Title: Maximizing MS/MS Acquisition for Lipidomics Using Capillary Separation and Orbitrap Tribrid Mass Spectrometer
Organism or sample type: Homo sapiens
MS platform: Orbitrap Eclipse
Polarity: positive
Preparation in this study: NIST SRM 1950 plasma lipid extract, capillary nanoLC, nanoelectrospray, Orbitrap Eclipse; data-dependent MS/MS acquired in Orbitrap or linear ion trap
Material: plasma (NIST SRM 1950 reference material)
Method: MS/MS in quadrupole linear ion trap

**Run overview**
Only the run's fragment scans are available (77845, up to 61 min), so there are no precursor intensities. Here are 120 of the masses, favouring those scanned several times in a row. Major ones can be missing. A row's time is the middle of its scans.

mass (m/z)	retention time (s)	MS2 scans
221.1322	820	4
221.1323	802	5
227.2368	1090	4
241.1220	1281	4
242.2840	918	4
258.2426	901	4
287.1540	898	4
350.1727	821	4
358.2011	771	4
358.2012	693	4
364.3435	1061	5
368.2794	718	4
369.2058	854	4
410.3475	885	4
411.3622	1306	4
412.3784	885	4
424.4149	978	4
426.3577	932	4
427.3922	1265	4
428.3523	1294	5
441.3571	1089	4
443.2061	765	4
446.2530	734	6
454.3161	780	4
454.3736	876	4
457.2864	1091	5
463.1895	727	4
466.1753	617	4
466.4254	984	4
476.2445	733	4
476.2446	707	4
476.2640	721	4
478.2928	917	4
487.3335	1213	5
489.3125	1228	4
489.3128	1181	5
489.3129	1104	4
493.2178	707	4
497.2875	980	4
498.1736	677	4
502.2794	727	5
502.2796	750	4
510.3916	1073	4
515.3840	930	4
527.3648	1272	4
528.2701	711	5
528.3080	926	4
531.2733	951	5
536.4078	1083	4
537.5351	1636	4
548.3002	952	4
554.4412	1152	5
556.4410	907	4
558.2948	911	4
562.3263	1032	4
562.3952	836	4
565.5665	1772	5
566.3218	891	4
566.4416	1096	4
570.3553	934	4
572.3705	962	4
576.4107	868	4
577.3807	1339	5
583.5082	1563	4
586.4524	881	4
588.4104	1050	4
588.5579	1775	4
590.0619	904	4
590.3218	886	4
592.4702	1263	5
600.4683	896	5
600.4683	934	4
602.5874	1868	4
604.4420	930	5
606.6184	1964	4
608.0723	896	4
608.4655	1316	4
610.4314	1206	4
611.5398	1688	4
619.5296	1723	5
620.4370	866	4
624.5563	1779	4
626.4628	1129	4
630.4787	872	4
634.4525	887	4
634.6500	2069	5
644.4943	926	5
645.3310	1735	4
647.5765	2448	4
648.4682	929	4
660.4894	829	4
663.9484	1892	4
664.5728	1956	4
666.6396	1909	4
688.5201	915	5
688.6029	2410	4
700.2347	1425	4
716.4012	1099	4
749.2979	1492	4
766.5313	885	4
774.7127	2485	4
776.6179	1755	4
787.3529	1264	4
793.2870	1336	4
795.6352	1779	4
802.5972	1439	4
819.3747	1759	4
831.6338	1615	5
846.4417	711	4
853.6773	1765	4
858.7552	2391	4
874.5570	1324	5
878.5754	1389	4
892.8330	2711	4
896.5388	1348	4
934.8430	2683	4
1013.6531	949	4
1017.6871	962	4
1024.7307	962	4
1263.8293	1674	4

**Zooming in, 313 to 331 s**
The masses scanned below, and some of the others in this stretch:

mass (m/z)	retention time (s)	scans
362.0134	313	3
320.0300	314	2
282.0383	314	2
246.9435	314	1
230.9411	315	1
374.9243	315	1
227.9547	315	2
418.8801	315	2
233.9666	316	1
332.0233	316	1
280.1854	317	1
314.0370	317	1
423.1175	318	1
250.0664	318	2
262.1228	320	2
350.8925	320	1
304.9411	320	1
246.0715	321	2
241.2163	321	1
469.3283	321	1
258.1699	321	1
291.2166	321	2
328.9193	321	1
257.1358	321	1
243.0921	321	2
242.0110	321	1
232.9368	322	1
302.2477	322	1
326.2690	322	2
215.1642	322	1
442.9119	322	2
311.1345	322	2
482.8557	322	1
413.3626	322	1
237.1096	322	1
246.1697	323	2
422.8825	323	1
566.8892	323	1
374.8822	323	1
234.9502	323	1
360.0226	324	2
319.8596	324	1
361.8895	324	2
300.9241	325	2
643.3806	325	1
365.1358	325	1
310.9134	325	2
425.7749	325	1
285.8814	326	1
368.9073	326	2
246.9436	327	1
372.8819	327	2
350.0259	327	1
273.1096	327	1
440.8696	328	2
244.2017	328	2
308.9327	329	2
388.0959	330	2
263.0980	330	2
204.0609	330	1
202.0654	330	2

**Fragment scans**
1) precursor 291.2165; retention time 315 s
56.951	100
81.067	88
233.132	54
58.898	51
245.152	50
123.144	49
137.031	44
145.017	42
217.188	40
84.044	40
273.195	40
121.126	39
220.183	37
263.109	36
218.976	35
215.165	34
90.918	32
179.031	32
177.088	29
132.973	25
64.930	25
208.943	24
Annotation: Unassigned.

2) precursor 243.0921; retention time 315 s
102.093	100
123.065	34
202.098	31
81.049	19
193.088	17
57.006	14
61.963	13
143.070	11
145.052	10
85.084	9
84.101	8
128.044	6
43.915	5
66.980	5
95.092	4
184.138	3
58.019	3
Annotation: Unassigned.

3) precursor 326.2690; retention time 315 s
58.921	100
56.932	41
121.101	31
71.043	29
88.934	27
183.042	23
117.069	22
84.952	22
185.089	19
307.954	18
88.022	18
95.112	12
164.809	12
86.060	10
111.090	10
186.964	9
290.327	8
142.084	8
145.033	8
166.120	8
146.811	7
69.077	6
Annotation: Assigned ions: 121.101 C9H13+, 117.069 C9H9+, 86.060 C4H8NO+. Tentative composition C19H36NO3+. Some main peaks are unassigned, so the spectrum may be mixed.

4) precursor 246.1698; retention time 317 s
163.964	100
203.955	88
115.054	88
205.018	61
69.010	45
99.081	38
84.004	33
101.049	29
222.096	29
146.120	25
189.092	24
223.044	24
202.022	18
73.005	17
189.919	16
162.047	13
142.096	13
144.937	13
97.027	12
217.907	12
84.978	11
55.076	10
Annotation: Fragments: 115.054 C9H7+, 99.081 C6H11O+. Tentative composition C12H24NO4+. Some main peaks are unassigned, so the spectrum may be mixed.

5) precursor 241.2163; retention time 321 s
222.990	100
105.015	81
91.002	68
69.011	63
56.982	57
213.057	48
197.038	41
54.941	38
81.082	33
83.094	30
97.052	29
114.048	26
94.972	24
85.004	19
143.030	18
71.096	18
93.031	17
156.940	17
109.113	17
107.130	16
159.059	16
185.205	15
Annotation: Tentative composition C15H29O2+. Some main peaks are unassigned, so the spectrum may be mixed.

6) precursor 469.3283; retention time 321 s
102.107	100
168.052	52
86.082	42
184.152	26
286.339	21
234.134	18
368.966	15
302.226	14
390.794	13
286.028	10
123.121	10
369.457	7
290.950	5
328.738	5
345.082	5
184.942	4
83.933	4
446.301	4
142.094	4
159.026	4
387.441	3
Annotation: Tentative composition C28H46NaO4+. Another ion of the same compound would help confirm this.

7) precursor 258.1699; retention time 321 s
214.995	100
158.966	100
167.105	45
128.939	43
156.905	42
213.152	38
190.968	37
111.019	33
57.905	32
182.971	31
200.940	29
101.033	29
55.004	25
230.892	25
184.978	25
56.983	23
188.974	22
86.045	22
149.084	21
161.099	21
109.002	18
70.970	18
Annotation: Precursor loses C3H9NO2 to 167.105.

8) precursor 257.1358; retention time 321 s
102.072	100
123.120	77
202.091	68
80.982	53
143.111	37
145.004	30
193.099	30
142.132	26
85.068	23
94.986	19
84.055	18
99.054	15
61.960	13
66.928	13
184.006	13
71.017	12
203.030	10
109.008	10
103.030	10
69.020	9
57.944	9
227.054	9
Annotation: No confident match or formula.

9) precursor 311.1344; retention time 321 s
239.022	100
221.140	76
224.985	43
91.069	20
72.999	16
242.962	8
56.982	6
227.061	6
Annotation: Reads as siloxane background ion. This scan alone may not settle the call. Estimated probability 0.93.

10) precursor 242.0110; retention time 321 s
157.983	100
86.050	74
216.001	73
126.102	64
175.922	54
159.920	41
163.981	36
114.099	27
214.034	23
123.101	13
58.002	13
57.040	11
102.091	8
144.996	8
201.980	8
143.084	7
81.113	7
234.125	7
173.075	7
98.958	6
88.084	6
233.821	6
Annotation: No confident match or formula.

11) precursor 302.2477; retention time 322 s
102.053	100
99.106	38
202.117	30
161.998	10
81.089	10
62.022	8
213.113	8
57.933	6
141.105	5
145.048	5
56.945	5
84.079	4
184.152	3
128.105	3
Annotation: Tentative composition C20H32NO+. Some main peaks are unassigned, so the spectrum may be mixed.

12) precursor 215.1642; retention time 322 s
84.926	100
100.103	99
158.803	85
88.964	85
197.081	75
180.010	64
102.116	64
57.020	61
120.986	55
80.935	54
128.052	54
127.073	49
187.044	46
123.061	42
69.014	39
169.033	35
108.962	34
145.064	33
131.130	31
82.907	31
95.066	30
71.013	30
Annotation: No confident match or formula.

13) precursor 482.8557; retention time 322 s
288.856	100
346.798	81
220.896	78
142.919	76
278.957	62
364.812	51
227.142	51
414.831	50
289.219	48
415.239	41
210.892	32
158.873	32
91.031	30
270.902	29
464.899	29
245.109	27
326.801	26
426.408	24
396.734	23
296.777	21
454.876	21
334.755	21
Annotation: Reads as inorganic or metal-containing ion. Estimated probability 0.65.

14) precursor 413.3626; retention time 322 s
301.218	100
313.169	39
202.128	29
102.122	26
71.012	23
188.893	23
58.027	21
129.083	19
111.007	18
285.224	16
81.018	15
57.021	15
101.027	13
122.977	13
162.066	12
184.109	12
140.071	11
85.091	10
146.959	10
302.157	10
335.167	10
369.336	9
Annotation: Unknown.

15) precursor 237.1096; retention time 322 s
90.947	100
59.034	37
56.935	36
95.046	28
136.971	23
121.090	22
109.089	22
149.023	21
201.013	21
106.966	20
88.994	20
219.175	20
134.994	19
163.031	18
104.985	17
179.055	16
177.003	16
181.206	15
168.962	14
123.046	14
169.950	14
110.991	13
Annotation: Not annotated.

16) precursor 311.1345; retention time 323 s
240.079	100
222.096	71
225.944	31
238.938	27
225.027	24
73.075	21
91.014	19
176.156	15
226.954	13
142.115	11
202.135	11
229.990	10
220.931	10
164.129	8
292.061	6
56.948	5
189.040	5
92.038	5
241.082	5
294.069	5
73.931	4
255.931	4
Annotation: Reads as siloxane background ion. This scan alone may not settle the call. Estimated probability 0.93.

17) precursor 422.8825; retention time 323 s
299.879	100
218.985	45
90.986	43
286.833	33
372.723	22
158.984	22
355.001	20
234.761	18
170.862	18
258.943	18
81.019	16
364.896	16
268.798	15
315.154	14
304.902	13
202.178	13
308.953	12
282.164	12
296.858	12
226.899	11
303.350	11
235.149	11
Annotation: Reads as inorganic or metal-containing ion. Estimated probability 0.65.

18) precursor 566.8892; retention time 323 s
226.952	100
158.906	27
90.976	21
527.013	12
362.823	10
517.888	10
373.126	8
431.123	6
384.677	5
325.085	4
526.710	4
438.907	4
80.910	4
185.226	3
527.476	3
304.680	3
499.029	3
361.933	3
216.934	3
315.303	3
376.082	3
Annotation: Reads as salt cluster ion. Estimated probability 0.65.

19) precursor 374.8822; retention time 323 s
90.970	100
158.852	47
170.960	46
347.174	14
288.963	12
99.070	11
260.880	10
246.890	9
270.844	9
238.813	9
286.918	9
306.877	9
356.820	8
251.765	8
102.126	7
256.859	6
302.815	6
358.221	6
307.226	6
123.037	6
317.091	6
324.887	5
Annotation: Reads as inorganic or metal-containing ion. Estimated probability 0.65.

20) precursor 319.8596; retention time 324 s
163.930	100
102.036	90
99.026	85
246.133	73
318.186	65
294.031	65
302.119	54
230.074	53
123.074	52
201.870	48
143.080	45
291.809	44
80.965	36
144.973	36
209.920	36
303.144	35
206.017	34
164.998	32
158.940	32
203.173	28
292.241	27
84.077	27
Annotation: No annotation.

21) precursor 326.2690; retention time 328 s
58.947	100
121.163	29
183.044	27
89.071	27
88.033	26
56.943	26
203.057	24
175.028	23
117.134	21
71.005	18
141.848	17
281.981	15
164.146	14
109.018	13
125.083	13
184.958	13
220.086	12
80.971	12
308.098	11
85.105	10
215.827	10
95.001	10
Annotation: Tentative composition C19H36NO3+. Some main peaks are unassigned, so the spectrum may be mixed.

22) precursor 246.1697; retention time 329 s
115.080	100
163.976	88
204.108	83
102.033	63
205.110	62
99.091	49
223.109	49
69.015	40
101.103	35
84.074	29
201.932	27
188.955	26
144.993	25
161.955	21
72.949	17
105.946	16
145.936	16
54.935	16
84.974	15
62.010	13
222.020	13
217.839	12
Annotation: Tentative composition C12H24NO4+. This scan alone may not settle the call. Some main peaks are unassigned, so the spectrum may be mixed.

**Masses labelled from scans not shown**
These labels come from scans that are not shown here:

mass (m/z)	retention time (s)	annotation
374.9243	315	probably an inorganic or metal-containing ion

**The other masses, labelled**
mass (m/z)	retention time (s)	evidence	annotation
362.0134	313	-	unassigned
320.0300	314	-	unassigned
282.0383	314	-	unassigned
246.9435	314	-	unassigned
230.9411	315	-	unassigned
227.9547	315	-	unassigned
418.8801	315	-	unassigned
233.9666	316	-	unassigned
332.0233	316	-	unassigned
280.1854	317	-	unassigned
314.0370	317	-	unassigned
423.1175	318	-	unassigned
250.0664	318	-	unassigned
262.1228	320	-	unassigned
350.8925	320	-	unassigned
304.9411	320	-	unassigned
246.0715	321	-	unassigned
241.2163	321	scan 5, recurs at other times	tentatively C15H29O2+ (the spectrum may be mixed) (perhaps background, or a peak's tail)
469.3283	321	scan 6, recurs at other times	tentatively C28H46NaO4+ (perhaps background, or a peak's tail)
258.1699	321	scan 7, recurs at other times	unassigned (perhaps background, or a peak's tail)
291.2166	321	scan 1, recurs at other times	unassigned (perhaps background, or a peak's tail)
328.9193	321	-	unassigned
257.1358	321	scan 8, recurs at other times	unassigned (perhaps background, or a peak's tail)
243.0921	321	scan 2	unassigned
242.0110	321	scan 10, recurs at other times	unassigned (perhaps background, or a peak's tail)
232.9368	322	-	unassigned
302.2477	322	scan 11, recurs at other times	tentatively C20H32NO+ (the spectrum may be mixed) (perhaps background, or a peak's tail)
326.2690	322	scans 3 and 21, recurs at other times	tentatively C19H36NO3+ (the spectrum may be mixed) (perhaps background, or a peak's tail)
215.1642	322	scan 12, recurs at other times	unassigned (perhaps background, or a peak's tail)
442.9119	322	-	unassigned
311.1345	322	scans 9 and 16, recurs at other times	probably a siloxane background ion (perhaps background, or a peak's tail)
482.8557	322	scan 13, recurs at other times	probably an inorganic or metal-containing ion (perhaps background, or a peak's tail)
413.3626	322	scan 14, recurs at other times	unassigned (perhaps background, or a peak's tail)
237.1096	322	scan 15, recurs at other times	unassigned (perhaps background, or a peak's tail)
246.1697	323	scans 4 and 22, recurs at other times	tentatively C12H24NO4+ (the spectrum may be mixed) (perhaps background, or a peak's tail)
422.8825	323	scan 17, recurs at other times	probably an inorganic or metal-containing ion (perhaps background, or a peak's tail)
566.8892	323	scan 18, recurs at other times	probably a salt cluster ion (perhaps background, or a peak's tail)
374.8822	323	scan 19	probably an inorganic or metal-containing ion
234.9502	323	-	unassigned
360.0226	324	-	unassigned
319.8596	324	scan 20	unassigned
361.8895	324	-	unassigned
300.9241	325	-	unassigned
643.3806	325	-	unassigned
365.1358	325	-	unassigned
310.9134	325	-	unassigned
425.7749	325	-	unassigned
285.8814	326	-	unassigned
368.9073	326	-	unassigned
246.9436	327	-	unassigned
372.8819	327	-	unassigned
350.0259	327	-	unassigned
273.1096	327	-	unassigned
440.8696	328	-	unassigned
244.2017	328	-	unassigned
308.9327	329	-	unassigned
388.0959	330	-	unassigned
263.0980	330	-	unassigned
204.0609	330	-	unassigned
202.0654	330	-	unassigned